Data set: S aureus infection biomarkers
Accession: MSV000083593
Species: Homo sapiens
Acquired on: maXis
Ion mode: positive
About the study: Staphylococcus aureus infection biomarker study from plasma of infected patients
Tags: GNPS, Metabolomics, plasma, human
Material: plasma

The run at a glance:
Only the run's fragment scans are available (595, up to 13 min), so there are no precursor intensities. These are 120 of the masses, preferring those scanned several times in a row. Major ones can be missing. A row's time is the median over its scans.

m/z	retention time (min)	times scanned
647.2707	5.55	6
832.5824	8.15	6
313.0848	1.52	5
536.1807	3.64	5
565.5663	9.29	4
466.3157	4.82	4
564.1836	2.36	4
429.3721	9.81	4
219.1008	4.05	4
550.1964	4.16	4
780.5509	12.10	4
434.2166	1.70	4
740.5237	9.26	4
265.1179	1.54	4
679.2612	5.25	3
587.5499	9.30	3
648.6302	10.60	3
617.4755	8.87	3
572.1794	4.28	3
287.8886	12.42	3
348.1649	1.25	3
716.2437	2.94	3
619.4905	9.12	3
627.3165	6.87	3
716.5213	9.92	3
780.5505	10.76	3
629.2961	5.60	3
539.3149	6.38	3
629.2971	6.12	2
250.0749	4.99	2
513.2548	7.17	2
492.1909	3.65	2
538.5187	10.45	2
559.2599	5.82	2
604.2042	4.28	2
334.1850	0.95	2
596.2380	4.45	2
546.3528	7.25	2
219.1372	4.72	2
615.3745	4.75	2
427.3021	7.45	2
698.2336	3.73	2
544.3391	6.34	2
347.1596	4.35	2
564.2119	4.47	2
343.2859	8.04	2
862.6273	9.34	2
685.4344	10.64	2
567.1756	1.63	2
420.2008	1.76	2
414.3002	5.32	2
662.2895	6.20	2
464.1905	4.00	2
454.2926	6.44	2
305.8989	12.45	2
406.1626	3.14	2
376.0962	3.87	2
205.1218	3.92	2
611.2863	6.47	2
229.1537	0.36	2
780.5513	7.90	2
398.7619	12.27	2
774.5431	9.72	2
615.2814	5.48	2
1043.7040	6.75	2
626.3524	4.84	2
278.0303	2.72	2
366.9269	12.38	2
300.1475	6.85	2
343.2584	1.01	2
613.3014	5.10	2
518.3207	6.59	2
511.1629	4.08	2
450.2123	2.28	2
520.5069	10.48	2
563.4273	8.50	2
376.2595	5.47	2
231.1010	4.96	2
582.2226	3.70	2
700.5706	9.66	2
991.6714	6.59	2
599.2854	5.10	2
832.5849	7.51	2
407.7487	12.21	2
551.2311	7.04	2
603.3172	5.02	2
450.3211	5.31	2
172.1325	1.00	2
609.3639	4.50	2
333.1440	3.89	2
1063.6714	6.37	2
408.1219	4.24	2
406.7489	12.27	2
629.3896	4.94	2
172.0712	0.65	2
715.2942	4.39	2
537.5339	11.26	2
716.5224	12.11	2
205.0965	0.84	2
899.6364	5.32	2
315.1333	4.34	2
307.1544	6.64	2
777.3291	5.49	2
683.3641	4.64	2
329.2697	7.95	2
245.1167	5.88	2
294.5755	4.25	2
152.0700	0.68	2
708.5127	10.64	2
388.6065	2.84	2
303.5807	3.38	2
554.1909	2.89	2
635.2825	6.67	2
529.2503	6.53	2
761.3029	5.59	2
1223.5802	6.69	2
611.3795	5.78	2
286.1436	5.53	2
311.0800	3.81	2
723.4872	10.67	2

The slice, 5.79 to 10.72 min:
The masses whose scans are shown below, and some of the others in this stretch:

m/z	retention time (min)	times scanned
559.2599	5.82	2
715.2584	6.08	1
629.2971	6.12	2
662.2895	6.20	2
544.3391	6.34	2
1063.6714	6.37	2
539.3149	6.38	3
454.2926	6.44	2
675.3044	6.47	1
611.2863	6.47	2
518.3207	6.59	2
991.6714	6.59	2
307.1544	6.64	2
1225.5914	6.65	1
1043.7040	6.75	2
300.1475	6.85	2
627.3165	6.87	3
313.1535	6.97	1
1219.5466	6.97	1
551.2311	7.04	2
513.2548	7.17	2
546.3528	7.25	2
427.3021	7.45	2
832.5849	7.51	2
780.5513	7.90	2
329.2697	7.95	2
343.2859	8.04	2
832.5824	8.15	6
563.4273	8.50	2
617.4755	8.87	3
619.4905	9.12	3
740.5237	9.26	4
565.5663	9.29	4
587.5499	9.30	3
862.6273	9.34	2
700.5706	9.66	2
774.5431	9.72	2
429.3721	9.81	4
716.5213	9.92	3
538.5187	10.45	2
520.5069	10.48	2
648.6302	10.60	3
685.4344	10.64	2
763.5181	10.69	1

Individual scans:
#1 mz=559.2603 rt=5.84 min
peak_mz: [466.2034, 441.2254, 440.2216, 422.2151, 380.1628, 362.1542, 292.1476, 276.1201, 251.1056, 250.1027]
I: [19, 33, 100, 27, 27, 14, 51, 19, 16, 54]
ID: Ion C33H36FN2O5+, likely [M+H]+ of C33H35FN2O5; structure open. Confidence 0.98. Class: Pyrroles.
Assigned peaks: m/z 422.2151 C29H27FN2+•; m/z 292.1476 C20H19FN+; m/z 250.1027 C17H13FN+

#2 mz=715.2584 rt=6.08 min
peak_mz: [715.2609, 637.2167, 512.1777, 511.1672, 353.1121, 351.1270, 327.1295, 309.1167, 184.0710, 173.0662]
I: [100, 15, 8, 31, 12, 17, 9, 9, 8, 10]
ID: Neutral losses: C8H13NO5 to 512.1777.

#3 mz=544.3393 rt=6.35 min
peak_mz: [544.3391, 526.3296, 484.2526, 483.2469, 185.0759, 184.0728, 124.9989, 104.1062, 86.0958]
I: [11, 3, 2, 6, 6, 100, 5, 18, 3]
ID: LPC 20:4, C28H50NO7P, [M+H]+; lysophosphatidylcholine by its class-specific fragments.
Assigned peaks: m/z 544.3391 precursor; m/z 184.0728 C5H15NO4P+; m/z 124.9989 C2H6O4P+; m/z 104.1062 C5H14NO+

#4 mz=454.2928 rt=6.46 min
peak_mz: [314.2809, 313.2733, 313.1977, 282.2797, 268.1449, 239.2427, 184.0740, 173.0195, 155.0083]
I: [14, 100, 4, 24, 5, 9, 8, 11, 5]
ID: The ion is C21H45NO7P+. Confidence 1.00. Class: Glycerophospholipids.
Assigned peaks: m/z 313.2733 C19H37O3+; m/z 282.2797 C18H36NO+; m/z 173.0195 C3H10O6P+

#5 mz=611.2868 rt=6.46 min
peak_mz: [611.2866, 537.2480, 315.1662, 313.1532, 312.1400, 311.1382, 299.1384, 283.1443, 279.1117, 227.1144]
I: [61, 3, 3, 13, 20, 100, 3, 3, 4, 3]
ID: The ion is C35H39N4O6+. Confidence 0.99.
Assigned peaks: m/z 611.2866 precursor; m/z 313.1532 C18H21N2O3+; m/z 311.1382 C18H19N2O3+; m/z 279.1117 C17H15N2O2+

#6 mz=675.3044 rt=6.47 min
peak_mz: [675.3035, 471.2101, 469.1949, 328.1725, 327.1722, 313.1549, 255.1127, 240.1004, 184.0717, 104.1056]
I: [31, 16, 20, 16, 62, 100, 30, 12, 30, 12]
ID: Formula candidates: C37H47N4O4S2+ 0.10.

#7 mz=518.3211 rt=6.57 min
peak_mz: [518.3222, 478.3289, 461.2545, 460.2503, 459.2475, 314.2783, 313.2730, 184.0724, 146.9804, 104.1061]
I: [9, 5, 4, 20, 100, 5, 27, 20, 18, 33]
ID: Tentative: LPC 16:0 (C24H50NO7P, [M+Na]+).
Assigned peaks: m/z 518.3222 precursor; m/z 459.2475 C21H41NaO7P+; m/z 313.2730 C19H37O3+; m/z 146.9804 C2H5NaO4P+; m/z 104.1061 C5H14NO+

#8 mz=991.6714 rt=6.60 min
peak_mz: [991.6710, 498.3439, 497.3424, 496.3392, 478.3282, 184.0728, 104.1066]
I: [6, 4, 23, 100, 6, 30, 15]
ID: Elutes with scan 7, and the two masses fit one molecule, C24H50NO7P, as [M+Na]+ there and [2M+H]+ here. The ion is then C48H101N2O14P2+.
Assigned peaks: m/z 991.6710 precursor; m/z 184.0728 C5H15NO4P+; m/z 104.1066 C5H14NO+

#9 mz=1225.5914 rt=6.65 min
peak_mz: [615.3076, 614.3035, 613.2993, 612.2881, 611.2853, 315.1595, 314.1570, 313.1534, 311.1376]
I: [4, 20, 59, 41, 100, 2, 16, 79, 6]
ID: Tentative composition C70H81N8O12+. Another ion of the same compound would help confirm this. Some main peaks are unassigned, so the spectrum may be mixed.

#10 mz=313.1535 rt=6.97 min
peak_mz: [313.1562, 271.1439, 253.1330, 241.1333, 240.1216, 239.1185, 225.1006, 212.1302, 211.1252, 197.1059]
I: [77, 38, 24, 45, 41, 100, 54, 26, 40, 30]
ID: Neutral losses: C2H4O2 to 253.1330.

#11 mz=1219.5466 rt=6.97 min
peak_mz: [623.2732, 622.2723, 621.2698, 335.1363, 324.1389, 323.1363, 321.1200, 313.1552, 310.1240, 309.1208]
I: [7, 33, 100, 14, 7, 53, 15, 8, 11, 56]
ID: The ion is C68H76N8NaO12+. Another ion of the same compound would help confirm this.

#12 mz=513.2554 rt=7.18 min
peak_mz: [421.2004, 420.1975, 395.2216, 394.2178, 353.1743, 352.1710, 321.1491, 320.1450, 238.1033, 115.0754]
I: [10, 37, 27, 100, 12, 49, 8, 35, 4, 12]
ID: Ion C32H34FN2O3+, likely [M+H]+ of C32H33FN2O3; structure open. Confidence 0.97.
Ranked candidates for C32H33FN2O3 [M+H]+: COC(=O)CCCCn1c(-c2ccc(F)cc2)c(-c2ccccc2)c(C(=O)Nc2ccccc2)c1C(C)C (in silico) (0.22); other (0.78)
Assigned peaks: m/z 394.2178 C25H29FNO2+; m/z 352.1710 C22H23FNO2+; m/z 320.1450 C21H19FNO+; m/z 115.0754 C6H11O2+

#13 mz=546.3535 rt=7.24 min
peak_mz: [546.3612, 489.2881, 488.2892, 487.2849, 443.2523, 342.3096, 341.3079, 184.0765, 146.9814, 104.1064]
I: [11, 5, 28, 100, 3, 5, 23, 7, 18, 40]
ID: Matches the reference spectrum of LPC 18:0: C26H54NO7P, ion [M+Na]+. Compound class: lysophosphatidylcholine.
Assigned peaks: m/z 341.3079 C24H39N+•; m/z 146.9814 C2H5NaO4P+; m/z 104.1064 C5H14NO+

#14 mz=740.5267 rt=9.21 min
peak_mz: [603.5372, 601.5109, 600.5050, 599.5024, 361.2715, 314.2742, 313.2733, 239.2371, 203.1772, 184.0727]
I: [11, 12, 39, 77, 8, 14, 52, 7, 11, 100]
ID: The ion is C41H75NO8P+. Confidence 1.00. Class: Glycerophospholipids.
Assigned peaks: m/z 599.5024 C39H67O4+; m/z 361.2715 C23H37O3+; m/z 313.2733 C19H37O3+; m/z 239.2371 C16H31O+; m/z 184.0727 C5H15NO4P+

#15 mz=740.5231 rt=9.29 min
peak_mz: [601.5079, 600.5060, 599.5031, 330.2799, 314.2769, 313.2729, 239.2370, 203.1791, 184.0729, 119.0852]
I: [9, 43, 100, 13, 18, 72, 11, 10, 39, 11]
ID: The ion is C41H75NO8P+. Confidence 1.00. Class: Glycerophospholipids.
Assigned peaks: m/z 599.5031 C39H67O4+; m/z 313.2729 C19H37O3+; m/z 239.2370 C16H31O+; m/z 203.1791 C15H23+; m/z 184.0729 C5H15NO4P+; m/z 119.0852 C9H11+

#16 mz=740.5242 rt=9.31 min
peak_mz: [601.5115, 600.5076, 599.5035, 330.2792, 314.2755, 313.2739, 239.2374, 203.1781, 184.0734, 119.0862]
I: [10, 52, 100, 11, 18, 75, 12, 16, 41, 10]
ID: The ion is C41H75NO8P+. Confidence 1.00. Class: Glycerophospholipids.
Assigned peaks: m/z 600.5076 C35H71NO4P+; m/z 599.5035 C39H67O4+; m/z 330.2792 C22H36NO+; m/z 313.2739 C19H37O3+; m/z 239.2374 C16H31O+; m/z 203.1781 C15H23+; m/z 184.0734 C5H15NO4P+

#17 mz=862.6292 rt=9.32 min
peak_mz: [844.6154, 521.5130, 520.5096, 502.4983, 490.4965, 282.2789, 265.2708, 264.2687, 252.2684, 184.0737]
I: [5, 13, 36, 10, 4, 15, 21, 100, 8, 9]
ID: C46H87NO13, seen as [M+H]+: Hex2Cer 18:1;O2/16:0. Double-bond positions are not determined. Class: dihexosylceramide.
Assigned peaks: m/z 844.6154 C46H86NO12+; m/z 520.5096 C34H66NO2+; m/z 502.4983 C34H64NO+; m/z 490.4965 C33H64NO+; m/z 282.2789 C18H36NO+; m/z 264.2687 C18H34N+; m/z 252.2684 C17H34N+

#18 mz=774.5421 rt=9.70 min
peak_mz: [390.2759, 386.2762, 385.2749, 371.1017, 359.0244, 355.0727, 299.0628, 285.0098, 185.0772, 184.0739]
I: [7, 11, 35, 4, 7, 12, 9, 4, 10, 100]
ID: The ion is C45H77NO7P+.

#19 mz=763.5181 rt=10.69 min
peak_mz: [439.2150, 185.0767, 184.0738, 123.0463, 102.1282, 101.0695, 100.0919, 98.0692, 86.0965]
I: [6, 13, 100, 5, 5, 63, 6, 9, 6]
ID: Fragments with one fitting formula: 102.1282 C6H16N+, 86.0965 C5H12N+.

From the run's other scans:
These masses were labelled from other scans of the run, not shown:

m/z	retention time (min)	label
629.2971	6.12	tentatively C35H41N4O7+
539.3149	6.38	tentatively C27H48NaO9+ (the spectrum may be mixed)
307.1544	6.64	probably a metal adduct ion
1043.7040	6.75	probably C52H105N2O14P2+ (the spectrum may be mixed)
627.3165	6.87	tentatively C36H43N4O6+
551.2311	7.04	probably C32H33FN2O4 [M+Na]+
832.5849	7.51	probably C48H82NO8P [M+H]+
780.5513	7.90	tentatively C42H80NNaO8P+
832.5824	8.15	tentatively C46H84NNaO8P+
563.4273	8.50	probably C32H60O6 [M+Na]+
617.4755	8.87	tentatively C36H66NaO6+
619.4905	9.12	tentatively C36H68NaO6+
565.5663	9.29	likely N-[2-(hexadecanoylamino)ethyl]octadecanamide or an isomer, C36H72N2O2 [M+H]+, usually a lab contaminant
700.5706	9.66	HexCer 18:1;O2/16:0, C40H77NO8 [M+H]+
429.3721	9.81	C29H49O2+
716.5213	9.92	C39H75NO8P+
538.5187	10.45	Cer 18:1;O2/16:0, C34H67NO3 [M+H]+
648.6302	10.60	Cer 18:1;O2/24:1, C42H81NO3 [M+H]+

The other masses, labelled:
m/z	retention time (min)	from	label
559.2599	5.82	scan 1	probably C33H35FN2O5 [M+H]+
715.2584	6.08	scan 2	unknown
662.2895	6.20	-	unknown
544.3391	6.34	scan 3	LPC 20:4, C28H50NO7P [M+H]+
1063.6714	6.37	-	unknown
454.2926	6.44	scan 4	C21H45NO7P+
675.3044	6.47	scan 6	unknown
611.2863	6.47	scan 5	C35H39N4O6+
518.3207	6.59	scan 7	tentatively LPC 16:0 or an isomer, C24H50NO7P [M+Na]+
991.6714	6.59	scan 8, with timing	probably [2M+H]+ of the molecule that gives 518.3207 (tentatively LPC 16:0 or an isomer)
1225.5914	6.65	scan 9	tentatively C70H81N8O12+ (the spectrum may be mixed)
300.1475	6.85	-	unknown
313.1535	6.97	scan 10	unknown
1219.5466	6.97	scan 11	probably C68H76N8NaO12+
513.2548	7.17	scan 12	probably C32H33FN2O3 [M+H]+
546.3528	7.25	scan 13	putatively LPC 18:0, C26H54NO7P [M+Na]+
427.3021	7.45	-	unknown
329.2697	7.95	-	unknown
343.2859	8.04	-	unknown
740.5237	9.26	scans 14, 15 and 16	C41H75NO8P+
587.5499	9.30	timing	probably [M+Na]+ of the molecule that gives 565.5663 (likely N-[2-(hexadecanoylamino)ethyl]octadecanamide or an isomer), usually a lab contaminant
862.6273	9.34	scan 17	putatively Hex2Cer 18:1;O2/16:0, C46H87NO13 [M+H]+
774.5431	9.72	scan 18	probably C45H77NO7P+
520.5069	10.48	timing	probably [M+H-H2O]+ of the molecule that gives 538.5187 (Cer 18:1;O2/16:0)
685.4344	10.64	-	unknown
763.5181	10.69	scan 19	unknown

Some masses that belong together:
- At 6.59 min, 2 masses probably come from one molecule, tentatively LPC 16:0 or an isomer (C24H50NO7P): 518.3207 [M+Na]+ and 991.6714 [2M+H]+.
- At 9.29 min, 2 masses probably come from one molecule, likely N-[2-(hexadecanoylamino)ethyl]octadecanamide or an isomer (C36H72N2O2), usually a lab contaminant: 565.5663 [M+H]+ and 587.5499 [M+Na]+.
- At 10.45 min, 2 masses probably come from one molecule, Cer 18:1;O2/16:0 (C34H67NO3): 538.5187 [M+H]+ and 520.5069 [M+H-H2O]+.